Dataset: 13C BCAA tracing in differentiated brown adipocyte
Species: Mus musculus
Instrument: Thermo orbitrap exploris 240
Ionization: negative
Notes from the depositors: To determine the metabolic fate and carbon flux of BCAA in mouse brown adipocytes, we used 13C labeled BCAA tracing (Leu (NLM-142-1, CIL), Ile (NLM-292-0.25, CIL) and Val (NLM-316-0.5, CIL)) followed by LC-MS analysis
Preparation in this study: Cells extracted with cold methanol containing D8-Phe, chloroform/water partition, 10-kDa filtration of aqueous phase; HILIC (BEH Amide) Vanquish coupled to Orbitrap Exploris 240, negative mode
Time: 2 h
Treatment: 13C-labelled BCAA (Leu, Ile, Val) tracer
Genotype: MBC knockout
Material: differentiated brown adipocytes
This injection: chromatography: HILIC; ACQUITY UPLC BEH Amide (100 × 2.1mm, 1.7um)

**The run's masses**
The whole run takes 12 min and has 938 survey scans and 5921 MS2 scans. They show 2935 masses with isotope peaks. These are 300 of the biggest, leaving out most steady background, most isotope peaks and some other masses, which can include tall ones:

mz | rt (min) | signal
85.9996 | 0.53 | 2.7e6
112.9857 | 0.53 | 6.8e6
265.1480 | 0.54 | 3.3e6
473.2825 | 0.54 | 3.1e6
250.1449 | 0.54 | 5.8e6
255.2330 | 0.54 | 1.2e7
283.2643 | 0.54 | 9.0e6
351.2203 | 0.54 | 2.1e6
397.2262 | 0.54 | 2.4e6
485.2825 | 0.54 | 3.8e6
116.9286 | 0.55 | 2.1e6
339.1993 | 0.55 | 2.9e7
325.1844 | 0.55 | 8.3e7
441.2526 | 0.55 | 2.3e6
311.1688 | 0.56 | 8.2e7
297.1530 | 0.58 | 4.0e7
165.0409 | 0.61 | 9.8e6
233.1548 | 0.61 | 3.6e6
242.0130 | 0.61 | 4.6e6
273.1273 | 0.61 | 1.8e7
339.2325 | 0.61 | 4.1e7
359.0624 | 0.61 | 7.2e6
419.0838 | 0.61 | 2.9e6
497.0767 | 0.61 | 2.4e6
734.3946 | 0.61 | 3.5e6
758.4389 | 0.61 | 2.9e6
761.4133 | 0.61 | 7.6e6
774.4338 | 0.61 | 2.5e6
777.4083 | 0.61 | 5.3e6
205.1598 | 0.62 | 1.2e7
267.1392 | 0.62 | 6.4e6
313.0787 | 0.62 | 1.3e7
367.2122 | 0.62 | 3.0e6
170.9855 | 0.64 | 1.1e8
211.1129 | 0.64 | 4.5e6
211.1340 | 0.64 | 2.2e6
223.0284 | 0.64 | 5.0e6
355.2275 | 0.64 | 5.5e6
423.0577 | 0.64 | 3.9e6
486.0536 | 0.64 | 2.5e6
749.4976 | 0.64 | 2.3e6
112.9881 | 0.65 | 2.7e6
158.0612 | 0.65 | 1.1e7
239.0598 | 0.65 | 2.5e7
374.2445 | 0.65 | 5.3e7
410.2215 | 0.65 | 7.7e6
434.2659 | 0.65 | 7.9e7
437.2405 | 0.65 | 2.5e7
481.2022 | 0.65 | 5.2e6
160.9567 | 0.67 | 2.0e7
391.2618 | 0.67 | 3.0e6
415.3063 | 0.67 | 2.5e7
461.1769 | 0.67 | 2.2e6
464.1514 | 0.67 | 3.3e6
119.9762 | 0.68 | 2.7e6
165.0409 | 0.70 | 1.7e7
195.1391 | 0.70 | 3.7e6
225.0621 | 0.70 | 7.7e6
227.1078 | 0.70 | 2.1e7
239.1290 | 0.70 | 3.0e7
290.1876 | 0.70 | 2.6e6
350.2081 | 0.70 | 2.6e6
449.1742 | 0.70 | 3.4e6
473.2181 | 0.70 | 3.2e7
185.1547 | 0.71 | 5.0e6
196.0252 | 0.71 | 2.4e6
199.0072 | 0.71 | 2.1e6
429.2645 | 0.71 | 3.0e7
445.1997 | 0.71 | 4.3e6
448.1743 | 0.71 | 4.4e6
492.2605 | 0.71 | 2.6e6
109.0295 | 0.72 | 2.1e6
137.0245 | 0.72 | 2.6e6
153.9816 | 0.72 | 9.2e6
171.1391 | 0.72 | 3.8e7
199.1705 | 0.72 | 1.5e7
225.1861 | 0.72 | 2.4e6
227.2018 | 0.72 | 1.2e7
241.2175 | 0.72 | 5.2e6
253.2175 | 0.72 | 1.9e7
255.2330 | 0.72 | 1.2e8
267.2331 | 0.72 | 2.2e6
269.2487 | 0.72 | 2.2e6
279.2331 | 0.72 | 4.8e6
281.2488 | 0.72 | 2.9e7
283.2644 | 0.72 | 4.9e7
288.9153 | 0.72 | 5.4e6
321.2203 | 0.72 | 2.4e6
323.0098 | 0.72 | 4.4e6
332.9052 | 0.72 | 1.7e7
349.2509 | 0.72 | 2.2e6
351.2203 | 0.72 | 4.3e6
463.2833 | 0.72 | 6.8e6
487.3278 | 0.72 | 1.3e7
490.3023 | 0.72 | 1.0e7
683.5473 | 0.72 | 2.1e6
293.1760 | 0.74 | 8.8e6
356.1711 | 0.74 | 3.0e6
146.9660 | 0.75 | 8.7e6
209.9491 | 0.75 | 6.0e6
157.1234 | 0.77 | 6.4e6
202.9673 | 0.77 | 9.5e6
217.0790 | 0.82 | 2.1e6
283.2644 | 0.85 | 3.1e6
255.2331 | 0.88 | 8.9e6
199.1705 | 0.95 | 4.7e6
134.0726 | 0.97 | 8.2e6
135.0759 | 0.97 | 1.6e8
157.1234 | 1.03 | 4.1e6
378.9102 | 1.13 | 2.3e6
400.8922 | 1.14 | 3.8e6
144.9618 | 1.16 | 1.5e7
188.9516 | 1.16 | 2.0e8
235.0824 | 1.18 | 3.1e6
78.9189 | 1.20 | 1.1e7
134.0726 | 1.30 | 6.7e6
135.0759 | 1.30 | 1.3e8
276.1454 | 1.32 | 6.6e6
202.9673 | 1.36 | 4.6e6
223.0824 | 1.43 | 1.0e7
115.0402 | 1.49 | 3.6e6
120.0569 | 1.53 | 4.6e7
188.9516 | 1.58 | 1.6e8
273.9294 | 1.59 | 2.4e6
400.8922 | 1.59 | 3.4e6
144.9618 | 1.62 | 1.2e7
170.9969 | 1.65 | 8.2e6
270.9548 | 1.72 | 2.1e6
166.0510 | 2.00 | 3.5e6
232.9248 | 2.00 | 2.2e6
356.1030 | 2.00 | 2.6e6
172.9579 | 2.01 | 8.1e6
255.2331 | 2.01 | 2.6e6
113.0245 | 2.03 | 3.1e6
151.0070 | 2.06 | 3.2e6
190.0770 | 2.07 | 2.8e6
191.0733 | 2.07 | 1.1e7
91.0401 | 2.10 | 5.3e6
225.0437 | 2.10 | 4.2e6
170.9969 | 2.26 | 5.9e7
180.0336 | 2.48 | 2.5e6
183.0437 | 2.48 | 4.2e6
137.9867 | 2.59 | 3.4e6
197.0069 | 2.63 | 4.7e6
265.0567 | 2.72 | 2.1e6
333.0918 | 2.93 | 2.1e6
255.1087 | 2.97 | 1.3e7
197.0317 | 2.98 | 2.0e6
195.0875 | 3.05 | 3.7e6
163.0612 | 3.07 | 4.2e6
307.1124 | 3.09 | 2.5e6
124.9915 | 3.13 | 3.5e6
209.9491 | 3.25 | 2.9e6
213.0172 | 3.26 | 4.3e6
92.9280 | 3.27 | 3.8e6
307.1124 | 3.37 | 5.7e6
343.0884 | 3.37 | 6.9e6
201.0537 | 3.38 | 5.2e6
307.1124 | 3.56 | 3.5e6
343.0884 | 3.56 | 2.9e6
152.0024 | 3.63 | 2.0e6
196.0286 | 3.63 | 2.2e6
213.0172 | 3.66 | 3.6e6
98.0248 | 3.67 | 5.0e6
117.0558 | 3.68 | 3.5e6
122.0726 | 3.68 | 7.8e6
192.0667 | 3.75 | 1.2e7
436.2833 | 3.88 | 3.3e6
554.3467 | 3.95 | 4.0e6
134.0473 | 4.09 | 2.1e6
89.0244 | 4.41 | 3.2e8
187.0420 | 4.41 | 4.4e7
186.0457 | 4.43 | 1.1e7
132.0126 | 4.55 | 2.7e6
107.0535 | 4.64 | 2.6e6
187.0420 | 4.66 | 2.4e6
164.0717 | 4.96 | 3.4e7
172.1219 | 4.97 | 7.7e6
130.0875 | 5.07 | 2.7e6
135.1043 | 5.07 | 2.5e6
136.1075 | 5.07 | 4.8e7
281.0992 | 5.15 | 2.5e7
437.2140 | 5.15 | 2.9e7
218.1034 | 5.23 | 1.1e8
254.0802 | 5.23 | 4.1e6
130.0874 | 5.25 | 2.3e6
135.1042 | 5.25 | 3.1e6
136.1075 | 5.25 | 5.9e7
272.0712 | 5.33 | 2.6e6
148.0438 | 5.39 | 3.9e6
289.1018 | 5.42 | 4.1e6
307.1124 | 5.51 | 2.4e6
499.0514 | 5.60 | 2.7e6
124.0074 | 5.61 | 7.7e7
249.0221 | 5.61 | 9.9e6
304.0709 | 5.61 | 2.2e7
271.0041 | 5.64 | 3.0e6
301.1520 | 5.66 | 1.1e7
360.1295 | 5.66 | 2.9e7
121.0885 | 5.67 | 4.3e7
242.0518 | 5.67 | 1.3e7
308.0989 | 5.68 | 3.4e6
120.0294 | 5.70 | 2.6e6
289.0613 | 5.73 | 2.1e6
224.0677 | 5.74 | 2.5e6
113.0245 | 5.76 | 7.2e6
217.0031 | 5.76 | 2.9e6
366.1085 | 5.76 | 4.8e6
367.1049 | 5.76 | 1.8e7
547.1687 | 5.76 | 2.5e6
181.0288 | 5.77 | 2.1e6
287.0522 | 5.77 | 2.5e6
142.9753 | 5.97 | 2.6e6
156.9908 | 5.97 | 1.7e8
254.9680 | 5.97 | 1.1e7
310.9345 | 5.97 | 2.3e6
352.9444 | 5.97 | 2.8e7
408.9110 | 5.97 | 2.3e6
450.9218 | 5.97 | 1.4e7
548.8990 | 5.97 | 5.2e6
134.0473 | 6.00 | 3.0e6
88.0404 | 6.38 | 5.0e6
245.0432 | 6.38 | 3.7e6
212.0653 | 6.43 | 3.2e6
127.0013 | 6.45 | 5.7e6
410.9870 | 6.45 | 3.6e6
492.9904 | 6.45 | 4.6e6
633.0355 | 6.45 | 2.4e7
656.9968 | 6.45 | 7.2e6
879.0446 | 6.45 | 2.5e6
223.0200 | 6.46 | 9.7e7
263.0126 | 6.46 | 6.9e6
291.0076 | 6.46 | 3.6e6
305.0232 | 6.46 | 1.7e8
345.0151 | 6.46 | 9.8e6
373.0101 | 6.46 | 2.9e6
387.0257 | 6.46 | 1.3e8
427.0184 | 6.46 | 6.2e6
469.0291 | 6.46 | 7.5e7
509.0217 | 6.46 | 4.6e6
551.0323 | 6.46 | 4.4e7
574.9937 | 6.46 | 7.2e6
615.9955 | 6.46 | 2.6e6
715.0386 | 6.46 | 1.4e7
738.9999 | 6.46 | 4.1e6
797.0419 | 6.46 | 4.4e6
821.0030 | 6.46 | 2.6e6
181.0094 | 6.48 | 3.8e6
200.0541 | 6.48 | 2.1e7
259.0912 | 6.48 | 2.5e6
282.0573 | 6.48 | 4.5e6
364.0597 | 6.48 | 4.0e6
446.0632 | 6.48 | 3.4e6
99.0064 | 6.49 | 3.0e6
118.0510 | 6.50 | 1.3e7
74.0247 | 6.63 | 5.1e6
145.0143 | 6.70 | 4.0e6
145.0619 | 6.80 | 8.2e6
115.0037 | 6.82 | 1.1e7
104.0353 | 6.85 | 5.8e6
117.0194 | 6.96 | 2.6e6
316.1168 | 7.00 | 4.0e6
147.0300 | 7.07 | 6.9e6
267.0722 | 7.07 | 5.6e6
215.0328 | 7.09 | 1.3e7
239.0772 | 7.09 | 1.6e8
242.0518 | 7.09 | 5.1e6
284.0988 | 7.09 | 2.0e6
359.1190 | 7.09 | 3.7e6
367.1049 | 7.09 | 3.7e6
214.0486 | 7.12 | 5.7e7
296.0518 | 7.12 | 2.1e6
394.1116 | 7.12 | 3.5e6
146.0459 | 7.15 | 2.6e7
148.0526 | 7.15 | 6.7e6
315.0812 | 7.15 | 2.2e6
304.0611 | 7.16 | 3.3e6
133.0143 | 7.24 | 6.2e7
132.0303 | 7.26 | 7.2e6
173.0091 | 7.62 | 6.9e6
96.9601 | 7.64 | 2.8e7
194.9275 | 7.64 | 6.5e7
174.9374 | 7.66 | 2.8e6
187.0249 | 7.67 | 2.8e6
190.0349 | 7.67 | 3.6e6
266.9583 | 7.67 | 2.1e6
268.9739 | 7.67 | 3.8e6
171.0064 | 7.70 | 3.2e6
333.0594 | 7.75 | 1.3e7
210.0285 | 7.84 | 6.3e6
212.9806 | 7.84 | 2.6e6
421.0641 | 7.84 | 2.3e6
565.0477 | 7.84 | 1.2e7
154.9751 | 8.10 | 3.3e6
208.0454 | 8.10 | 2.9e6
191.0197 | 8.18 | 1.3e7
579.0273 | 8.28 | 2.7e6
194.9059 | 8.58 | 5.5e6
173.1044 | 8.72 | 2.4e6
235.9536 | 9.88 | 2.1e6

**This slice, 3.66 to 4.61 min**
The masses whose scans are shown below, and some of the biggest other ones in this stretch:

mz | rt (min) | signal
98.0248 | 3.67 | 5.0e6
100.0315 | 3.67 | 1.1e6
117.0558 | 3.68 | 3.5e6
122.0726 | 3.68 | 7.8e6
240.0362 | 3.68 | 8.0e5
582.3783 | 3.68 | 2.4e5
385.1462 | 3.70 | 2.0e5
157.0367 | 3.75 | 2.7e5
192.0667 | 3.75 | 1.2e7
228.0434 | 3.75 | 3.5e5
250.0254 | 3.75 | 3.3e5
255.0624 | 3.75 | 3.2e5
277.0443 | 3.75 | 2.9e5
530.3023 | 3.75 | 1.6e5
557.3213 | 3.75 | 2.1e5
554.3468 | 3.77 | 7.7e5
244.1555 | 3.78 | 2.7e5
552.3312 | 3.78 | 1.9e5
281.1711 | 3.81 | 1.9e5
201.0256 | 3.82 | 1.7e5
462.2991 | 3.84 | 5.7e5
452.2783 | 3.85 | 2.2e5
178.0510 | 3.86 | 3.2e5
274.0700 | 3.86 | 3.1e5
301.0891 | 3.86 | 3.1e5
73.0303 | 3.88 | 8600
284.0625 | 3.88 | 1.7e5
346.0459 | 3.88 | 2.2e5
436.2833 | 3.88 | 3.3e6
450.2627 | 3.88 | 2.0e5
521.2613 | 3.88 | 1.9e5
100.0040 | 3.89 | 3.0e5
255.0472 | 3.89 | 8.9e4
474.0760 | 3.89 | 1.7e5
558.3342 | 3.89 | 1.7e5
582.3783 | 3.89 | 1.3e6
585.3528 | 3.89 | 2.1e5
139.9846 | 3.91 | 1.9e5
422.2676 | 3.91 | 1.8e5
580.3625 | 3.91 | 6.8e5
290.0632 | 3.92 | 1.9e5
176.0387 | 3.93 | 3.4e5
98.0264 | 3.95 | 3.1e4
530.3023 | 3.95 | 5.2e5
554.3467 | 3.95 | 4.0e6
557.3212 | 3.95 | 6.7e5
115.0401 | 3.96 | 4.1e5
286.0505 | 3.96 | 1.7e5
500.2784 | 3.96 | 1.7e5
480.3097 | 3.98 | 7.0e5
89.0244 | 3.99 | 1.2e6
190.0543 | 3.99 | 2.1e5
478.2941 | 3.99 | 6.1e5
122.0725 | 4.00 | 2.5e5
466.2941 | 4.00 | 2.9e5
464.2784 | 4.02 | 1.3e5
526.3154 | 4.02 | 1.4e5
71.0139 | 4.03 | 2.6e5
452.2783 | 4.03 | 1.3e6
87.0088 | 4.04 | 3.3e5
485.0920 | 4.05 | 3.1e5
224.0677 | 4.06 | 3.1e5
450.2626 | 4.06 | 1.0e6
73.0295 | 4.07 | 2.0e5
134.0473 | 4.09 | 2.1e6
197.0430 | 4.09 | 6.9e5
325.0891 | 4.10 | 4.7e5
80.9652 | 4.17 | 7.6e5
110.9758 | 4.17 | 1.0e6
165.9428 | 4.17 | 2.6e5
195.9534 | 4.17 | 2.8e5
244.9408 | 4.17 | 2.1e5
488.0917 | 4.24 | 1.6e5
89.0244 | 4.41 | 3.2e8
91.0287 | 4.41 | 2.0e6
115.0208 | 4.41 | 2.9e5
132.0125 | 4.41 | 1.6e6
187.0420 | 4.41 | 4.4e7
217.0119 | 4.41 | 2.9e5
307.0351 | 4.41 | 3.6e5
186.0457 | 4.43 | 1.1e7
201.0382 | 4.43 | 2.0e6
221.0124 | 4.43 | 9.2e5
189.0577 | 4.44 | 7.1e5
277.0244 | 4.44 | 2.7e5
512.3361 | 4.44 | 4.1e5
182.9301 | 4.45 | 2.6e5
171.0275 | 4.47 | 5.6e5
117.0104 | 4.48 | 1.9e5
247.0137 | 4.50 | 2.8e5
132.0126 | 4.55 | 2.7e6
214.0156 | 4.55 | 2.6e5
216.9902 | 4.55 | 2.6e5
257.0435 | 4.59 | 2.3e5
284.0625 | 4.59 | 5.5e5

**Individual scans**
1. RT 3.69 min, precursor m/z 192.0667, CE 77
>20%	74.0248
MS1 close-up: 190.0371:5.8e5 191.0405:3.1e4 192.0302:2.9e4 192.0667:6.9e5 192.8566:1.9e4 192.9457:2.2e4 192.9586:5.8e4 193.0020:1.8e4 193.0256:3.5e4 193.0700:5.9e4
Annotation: Best structure, with high confidence: Phenylacetylglycine, O=C(O)CNC(=O)Cc1ccccc1 (C10H11NO3, [M-H]-). Confidence 0.93.
Candidates for C10H11NO3 [M-H]-, with the chance of each: Phenylacetylglycine, O=C(O)CNC(=O)Cc1ccccc1 93% | other 7%

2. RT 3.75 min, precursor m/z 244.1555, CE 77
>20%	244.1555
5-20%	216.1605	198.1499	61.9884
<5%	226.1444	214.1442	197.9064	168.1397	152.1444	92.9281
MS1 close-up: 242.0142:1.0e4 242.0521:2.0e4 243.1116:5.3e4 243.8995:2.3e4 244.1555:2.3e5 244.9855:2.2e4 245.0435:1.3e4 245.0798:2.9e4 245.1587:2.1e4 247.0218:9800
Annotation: Composition C12H22NO4-; not identified further. Confidence 0.95.

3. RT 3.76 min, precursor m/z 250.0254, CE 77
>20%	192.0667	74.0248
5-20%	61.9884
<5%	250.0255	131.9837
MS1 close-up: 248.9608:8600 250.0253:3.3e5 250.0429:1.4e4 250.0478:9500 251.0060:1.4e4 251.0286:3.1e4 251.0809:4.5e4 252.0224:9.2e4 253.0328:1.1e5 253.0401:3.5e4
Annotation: Composition C10H10ClNNaO3-; not identified further. This ion alone may not settle the call. Confidence 0.97.

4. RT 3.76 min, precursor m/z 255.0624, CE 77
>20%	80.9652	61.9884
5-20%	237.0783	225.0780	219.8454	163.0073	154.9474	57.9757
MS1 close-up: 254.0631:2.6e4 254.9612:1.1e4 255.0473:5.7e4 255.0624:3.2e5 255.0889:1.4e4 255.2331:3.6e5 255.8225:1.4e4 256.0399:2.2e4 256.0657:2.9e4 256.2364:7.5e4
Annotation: Appears at about the same time as scan 1, and the two masses fit one molecule, C10H11NO3, as [M-H]- there and [M+NO3]- here. Without that clue: Ranked ion formulas (unconfirmed): C10H11N2O6-, score 0.56. The spectrum may be mixed.

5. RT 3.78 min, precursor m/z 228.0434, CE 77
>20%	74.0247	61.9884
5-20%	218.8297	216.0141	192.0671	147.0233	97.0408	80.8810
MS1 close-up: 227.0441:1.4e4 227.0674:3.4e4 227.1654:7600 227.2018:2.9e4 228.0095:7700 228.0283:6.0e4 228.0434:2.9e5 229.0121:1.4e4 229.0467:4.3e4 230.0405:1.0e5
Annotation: Comes out with scan 1, and the two masses fit one molecule, C10H11NO3, as [M-H]- there and [M+Cl]- here. The ion is then C10H11ClNO3-.

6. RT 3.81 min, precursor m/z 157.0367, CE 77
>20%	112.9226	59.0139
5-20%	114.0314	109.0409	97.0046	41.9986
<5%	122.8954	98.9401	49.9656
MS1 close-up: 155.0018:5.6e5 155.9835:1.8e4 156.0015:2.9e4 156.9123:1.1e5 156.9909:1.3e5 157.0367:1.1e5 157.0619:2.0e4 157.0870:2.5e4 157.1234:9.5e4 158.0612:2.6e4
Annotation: Fragment formulas: 59.0139 C2H3O2-, 41.9986 CNO-. Composition C4H5N4O3-; not identified further. Confidence 1.00.

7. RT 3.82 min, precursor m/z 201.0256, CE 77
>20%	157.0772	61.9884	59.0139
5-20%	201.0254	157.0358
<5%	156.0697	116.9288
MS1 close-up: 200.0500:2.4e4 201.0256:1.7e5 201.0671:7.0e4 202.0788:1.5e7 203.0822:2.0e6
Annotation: No annotation.

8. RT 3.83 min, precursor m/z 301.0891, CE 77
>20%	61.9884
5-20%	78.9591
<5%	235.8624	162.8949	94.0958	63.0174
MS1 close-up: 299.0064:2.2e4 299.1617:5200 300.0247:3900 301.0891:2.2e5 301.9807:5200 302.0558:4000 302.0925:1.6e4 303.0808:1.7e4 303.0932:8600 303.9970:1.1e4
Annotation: Ranked ion formulas (unconfirmed): C8H17N2O10-, score 0.13.

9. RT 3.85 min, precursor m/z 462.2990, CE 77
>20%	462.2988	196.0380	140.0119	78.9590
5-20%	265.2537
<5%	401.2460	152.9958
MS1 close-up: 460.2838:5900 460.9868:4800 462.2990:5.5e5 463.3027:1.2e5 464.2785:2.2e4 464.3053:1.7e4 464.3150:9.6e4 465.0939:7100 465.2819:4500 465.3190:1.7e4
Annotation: Likely formula C23H46NO6P ([M-H]-, ion C23H45NO6P-). Confidence 1.00.

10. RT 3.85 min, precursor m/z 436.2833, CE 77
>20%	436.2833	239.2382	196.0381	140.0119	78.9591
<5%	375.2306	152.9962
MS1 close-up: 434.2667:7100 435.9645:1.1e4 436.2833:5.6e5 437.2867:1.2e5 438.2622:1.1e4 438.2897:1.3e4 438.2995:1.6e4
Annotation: Composition C21H43NO6P-; not identified further. Confidence 1.00.

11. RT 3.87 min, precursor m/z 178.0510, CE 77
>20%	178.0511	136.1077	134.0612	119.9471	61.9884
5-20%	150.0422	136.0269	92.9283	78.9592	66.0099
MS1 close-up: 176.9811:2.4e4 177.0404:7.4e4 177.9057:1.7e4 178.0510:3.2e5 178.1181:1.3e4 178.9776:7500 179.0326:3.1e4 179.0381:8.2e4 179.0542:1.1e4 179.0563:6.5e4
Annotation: Precursor loses CO2 to 134.0612. Composition C9H8NO3-; not identified further.

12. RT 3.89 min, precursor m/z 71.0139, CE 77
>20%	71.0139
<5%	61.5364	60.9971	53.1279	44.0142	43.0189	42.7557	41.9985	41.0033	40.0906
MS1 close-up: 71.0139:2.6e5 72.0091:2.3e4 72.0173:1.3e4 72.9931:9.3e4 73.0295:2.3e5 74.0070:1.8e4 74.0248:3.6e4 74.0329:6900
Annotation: Precursor loses CO to 43.0189, CH2O to 41.0033. Composition C3H3O2-; not identified further. Possibly formed in the source.

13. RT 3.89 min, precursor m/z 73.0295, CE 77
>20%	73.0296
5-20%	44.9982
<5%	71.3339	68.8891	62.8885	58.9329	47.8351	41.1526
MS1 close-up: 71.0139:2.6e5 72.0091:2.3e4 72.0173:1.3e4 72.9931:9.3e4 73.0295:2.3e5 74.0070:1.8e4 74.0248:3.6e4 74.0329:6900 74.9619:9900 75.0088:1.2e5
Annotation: Precursor loses C2H4 to 44.9982. Composition C3H5O2-; not identified further.

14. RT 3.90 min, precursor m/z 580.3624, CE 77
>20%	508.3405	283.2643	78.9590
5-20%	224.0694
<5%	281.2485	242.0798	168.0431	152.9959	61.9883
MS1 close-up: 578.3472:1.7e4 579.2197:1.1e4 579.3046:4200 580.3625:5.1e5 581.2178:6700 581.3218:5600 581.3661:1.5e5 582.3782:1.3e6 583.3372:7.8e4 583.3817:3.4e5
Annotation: Peaks explained: 508.3405 C25H51NO7P-, 283.2643 C18H35O2-, 78.9590 O3P-. Composition C28H55NO9P-; not identified further. Confidence 1.00. Likely class: Glycerophospholipids.

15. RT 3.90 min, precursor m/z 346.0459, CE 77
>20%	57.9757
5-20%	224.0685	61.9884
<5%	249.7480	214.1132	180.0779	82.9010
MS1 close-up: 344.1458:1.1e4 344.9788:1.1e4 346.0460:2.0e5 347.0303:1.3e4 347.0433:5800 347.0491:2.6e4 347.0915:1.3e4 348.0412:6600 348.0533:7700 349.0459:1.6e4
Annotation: Ranked ion formulas (unconfirmed): C16H10F2N3O2S-, score 0.83.

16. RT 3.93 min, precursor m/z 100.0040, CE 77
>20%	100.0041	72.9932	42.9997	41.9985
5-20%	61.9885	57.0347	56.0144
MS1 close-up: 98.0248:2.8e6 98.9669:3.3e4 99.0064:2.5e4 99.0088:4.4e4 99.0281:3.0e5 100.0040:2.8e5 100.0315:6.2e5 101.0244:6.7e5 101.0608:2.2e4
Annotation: Fragments: 72.9932 C2HO3-, 41.9985 CNO-. Composition C3H2NO3-; not identified further. Confidence 0.99.

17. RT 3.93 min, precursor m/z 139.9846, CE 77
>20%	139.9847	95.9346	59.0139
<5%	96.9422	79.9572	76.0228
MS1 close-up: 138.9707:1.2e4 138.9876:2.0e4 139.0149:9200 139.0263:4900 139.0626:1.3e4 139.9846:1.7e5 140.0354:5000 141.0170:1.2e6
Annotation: Likely formula C2H7NO2S2 ([M-H]-, ion C2H6NO2S2-). Confidence 0.99.
Candidates for C2H7NO2S2 [M-H]-, with the chance of each: [hydroxysulfonothioyl(methyl)amino]methane, CN(C)S(=O)(O)=S 48% | Thiotaurine, NCCS(=O)(O)=S 9% | other 43%

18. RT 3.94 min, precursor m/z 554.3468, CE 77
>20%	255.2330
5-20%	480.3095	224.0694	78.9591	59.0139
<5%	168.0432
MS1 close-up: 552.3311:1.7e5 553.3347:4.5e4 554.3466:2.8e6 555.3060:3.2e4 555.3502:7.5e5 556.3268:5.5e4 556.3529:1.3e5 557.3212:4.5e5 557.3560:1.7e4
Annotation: Composition C26H53NO9P-; not identified further. Confidence 1.00.

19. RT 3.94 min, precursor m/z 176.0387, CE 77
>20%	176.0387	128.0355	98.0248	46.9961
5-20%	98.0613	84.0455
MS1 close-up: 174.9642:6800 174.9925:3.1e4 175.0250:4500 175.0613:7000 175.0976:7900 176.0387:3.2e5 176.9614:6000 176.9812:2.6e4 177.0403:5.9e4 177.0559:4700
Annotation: Composition C6H10NO3S-; not identified further. Confidence 1.00. Likely class: Carboxylic acids and derivatives.

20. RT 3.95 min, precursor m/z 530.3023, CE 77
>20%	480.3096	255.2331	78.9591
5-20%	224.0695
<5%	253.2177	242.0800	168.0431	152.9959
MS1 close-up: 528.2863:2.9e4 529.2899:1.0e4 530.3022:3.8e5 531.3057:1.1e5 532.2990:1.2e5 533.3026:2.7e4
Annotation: Elutes with scan 18, and the two masses fit one molecule, C24H50NO7P, as [M+CH3COO]- there and [M+Cl]- here. Likely the lipid LPC 16:0 (C24H50NO7P, [M+Cl]-). Confidence 0.85.

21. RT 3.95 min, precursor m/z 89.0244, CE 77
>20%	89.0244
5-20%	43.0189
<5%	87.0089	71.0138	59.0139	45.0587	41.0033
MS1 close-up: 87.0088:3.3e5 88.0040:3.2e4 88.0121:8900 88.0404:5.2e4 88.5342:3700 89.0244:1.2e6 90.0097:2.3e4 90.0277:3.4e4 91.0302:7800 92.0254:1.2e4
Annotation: Composition C3H5O3-; not identified further. Confidence 1.00.

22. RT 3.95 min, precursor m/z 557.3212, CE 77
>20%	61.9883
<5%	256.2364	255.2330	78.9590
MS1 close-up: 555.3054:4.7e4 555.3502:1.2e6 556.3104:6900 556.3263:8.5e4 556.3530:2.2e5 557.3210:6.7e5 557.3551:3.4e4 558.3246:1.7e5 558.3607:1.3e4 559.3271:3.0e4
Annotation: Elutes with scan 20, and the two masses fit one molecule, C24H50NO7P, as [M+Cl]- there and [M+NO3]- here. Going by this scan only: Ranked ion formulas (unconfirmed): C24H50N2O10P-, score 0.21.

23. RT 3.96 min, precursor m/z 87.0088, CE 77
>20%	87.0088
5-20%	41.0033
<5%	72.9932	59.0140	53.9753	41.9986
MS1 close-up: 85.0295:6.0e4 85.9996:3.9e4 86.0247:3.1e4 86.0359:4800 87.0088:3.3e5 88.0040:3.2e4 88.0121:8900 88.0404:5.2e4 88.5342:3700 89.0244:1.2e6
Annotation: Peaks explained: 72.9932 C2HO3-, 59.0140 C2H3O2-, 41.0033 C2HO-. Composition C3H3O3-; not identified further. Confidence 1.00.

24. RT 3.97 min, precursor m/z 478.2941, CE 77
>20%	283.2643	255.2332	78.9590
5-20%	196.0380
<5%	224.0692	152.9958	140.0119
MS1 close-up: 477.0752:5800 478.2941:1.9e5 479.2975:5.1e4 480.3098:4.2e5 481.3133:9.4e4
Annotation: Tentative composition C23H45NO7P-. Confidence 0.84. Likely class: Glycerophospholipids.

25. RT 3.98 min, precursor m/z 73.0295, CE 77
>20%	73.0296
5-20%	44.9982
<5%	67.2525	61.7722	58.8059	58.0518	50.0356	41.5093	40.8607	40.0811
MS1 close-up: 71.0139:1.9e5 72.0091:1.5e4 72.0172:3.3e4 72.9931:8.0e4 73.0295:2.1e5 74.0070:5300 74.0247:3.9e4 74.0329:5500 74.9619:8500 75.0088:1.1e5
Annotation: Precursor loses C2H4 to 44.9982. Composition C3H5O2-; not identified further. Possibly formed in the source.

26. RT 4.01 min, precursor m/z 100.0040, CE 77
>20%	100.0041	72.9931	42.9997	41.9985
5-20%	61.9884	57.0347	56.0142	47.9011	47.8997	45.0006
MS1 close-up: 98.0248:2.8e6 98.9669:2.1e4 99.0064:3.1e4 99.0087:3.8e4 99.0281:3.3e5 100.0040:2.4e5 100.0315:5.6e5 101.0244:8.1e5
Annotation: Composition C3H2NO3-; not identified further. Confidence 0.99.

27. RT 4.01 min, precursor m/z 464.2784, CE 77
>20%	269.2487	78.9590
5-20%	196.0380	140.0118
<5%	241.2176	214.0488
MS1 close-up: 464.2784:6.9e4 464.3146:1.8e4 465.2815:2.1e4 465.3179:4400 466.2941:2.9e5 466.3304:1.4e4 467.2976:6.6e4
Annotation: Likely formula C22H44NO7P ([M-H]-, ion C22H43NO7P-). Confidence 0.71.

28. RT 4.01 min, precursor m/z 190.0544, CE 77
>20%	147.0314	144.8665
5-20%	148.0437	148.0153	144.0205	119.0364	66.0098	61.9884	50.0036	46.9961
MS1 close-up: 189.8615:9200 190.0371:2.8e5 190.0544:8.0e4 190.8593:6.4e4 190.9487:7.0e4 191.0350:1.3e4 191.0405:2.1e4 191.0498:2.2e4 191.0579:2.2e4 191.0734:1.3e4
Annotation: Not annotated. The spectrum may be mixed.

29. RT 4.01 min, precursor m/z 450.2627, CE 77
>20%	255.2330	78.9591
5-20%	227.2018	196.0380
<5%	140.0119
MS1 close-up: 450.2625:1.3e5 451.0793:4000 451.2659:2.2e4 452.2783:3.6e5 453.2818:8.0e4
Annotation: Likely formula C21H42NO7P ([M-H]-, ion C21H41NO7P-). Confidence 0.98.

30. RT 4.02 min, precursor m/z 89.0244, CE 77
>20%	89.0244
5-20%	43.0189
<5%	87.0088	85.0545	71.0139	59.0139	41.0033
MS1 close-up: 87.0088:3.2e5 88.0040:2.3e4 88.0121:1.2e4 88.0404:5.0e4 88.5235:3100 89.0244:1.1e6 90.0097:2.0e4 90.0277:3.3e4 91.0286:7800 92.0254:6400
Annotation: Assigned ions: 71.0139 C3H3O2-, 59.0139 C2H3O2-, 43.0189 C2H3O-, 41.0033 C2HO-. Composition C3H5O3-; not identified further. Possibly formed in the source. Confidence 1.00.

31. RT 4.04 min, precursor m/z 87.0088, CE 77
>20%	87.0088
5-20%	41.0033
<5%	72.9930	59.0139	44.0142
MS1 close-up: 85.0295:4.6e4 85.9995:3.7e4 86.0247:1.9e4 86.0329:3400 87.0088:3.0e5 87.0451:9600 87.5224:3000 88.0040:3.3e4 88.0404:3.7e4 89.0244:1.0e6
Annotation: Assigned ions: 72.9930 C2HO3-, 59.0139 C2H3O2-, 41.0033 C2HO-. Composition C3H3O3-; not identified further. Confidence 1.00.

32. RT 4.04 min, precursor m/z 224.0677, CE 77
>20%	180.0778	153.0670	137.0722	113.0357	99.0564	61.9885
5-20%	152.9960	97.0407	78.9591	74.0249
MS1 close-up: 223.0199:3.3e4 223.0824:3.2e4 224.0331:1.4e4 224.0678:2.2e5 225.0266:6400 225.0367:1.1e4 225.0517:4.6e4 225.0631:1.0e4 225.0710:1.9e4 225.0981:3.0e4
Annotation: Composition C9H10N3O4-; not identified further. Confidence 1.00. Likely class: Carboxylic acids and derivatives.

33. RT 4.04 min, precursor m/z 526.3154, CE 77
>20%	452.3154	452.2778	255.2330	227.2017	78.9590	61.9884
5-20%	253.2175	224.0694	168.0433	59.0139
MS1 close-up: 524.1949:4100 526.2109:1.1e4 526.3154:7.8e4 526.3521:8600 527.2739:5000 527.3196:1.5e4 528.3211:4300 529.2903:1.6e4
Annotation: Composition C24H49NO9P-; not identified further. Confidence 0.96. Likely class: Glycerophospholipids.

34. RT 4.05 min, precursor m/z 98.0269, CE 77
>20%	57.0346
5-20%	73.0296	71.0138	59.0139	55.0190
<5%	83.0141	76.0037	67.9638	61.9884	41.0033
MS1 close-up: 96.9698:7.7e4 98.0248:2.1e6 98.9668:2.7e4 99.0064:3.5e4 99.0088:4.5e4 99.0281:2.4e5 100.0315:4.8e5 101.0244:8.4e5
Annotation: No confident match or formula.

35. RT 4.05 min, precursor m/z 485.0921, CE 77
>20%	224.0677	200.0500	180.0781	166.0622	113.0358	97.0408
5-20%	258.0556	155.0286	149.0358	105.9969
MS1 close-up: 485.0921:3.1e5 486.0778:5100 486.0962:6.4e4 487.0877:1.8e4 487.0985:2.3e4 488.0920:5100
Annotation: Probably not a sample metabolite as such: magnesium adduct ion, MgC17H22N4O9Cl-. Confidence 0.55.

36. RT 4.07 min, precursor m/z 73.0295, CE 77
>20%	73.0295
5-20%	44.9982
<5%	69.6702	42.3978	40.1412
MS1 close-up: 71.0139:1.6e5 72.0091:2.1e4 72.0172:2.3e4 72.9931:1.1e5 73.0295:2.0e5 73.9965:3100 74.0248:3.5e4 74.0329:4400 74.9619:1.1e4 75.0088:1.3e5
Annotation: Precursor loses C2H4 to 44.9982. Composition C3H5O2-; not identified further. A better scan would help confirm this. Confidence 0.98.
Candidates for C3H6O2 [M-H]-, with the chance of each: propionate, CCC(=O)O 26% | other 74%

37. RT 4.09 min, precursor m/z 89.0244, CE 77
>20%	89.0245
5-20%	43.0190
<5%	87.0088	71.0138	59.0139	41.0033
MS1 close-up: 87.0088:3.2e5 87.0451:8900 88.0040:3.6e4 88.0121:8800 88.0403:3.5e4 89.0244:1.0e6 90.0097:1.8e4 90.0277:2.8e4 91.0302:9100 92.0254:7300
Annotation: Assigned ions: 71.0138 C3H3O2-, 59.0139 C2H3O2-, 43.0190 C2H3O-, 41.0033 C2HO-. Composition C3H5O3-; not identified further. Possibly formed in the source. Confidence 1.00.

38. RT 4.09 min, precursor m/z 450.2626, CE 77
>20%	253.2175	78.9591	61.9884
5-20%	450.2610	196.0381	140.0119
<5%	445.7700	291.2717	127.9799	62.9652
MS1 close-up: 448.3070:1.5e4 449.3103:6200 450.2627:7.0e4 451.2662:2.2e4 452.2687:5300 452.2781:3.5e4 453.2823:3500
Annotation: Assigned ions: 253.2175 C16H29O2-, 78.9591 O3P-. LPE 16:1, C21H42NO7P, [M-H]-; lysophosphatidylethanolamine by its class-specific fragments. Double-bond position and branching are not determined.

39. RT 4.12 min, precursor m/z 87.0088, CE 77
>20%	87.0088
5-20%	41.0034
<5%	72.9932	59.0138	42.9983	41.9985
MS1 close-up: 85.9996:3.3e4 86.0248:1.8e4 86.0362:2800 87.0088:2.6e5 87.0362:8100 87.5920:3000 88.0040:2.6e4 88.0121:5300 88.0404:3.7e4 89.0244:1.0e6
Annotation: Composition C3H3O3-; not identified further. Confidence 1.00.

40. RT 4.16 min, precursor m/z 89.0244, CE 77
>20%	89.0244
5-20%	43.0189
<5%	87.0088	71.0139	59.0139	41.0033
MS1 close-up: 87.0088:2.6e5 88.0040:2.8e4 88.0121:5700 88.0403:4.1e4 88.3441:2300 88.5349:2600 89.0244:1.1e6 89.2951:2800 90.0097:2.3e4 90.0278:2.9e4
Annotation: Peaks explained: 43.0189 C2H3O-, 41.0033 C2HO-. Composition C3H5O3-; not identified further. Confidence 1.00.

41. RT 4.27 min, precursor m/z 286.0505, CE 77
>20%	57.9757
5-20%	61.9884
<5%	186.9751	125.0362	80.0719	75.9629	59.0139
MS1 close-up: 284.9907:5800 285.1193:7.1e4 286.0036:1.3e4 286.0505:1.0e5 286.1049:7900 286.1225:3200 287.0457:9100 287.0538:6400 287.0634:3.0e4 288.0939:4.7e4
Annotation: Composition C10H12N3O5S-; not identified further. Confidence 0.94.

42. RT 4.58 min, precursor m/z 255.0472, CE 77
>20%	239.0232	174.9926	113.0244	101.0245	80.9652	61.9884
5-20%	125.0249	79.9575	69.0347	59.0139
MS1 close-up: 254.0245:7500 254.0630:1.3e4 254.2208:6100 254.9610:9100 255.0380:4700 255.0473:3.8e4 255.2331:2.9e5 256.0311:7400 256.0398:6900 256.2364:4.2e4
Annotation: Probably not a sample metabolite as such: magnesium adduct ion, MgC8H11N2O6-. Confidence 0.51. The spectrum may be mixed.

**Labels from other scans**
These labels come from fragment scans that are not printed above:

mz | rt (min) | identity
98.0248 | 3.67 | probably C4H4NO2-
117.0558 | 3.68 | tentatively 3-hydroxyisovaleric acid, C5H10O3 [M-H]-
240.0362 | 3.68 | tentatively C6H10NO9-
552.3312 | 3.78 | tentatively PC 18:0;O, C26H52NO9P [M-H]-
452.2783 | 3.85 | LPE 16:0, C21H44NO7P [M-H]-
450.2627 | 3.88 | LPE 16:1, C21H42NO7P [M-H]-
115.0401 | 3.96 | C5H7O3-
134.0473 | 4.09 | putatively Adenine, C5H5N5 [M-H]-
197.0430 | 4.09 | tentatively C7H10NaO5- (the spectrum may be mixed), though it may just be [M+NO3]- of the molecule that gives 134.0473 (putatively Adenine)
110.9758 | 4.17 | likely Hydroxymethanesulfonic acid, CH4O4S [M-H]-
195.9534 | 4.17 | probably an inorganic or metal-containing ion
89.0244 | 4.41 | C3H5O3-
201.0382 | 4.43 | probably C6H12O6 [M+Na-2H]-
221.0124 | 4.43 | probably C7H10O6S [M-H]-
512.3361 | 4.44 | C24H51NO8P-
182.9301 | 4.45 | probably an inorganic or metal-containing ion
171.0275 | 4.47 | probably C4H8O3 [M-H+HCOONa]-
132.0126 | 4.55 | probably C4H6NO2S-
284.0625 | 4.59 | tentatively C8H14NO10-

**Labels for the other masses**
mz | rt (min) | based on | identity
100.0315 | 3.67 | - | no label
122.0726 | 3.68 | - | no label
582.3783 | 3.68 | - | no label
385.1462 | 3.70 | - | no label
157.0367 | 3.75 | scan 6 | C4H5N4O3-
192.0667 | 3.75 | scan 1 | Phenylacetylglycine, C10H11NO3 [M-H]-
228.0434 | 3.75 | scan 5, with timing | probably [M+Cl]- of the molecule that gives 192.0667 (Phenylacetylglycine)
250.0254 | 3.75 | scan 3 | probably C10H10ClNNaO3-
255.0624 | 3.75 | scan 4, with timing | probably [M+NO3]- of the molecule that gives 192.0667 (Phenylacetylglycine)
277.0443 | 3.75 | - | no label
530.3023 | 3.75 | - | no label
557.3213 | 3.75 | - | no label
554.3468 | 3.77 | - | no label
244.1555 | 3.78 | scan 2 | C12H22NO4-
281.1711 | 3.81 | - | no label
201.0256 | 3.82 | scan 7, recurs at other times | no label (perhaps background, or a peak's tail)
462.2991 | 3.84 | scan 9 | probably C23H46NO6P [M-H]-
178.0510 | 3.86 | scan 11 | probably C9H8NO3-
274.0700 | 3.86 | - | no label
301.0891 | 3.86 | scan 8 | no label
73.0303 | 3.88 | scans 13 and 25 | probably C3H5O2-
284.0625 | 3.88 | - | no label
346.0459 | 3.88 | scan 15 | no label
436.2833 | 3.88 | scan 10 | C21H43NO6P-
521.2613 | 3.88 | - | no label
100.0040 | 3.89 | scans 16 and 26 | C3H2NO3-
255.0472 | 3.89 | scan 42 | probably a magnesium adduct ion
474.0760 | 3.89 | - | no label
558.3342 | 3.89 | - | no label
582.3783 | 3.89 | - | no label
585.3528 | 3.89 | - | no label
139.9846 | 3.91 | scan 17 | probably C2H7NO2S2 [M-H]-
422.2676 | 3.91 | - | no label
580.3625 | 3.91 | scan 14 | C28H55NO9P-
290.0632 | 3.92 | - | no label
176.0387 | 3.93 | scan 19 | C6H10NO3S-
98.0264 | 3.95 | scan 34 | no label
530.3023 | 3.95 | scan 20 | likely LPC 16:0, C24H50NO7P [M+Cl]-
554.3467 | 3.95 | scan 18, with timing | probably [M+CH3COO]- of the molecule that gives 530.3023 (likely LPC 16:0)
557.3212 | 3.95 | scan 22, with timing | probably [M+NO3]- of the molecule that gives 530.3023 (likely LPC 16:0)
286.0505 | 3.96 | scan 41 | C10H12N3O5S-
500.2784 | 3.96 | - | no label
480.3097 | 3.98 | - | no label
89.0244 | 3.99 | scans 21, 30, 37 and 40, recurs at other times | C3H5O3- (perhaps background, or a peak's tail)
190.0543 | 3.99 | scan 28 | no label
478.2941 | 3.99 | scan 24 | tentatively C23H45NO7P-
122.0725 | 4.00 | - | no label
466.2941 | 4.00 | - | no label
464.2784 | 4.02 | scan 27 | probably C22H44NO7P [M-H]-
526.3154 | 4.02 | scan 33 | C24H49NO9P-
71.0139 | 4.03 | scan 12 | probably C3H3O2-
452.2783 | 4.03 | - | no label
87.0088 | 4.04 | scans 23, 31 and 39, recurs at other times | C3H3O3- (perhaps background, or a peak's tail)
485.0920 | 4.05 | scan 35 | probably a magnesium adduct ion
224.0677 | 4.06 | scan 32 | C9H10N3O4-
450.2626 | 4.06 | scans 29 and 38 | LPE 16:1, C21H42NO7P [M-H]-
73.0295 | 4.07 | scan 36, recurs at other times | probably C3H5O2- (perhaps background, or a peak's tail)
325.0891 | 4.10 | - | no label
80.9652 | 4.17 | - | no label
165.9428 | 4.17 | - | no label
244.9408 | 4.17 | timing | probably [2M+Na-2H]- of the molecule that gives 110.9758 (likely Hydroxymethanesulfonic acid)
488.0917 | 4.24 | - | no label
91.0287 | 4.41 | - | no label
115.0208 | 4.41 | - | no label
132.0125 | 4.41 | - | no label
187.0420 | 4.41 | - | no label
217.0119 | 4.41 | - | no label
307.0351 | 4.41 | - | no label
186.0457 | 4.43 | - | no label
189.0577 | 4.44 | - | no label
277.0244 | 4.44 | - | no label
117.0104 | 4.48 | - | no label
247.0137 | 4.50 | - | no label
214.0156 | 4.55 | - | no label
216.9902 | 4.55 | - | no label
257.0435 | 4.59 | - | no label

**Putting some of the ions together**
- At 3.75 min, 3 masses probably come from one molecule, Phenylacetylglycine (C10H11NO3): 192.0667 [M-H]-, 228.0434 [M+Cl]- and 255.0624 [M+NO3]-.
- At 3.95 min, 3 masses probably come from one molecule, likely LPC 16:0 (C24H50NO7P): 530.3023 [M+Cl]-, 554.3467 [M+CH3COO]- and 557.3212 [M+NO3]-.
- At 4.17 min, 2 masses probably come from one molecule, likely Hydroxymethanesulfonic acid (CH4O4S): 110.9758 [M-H]- and 244.9408 [2M+Na-2H]-.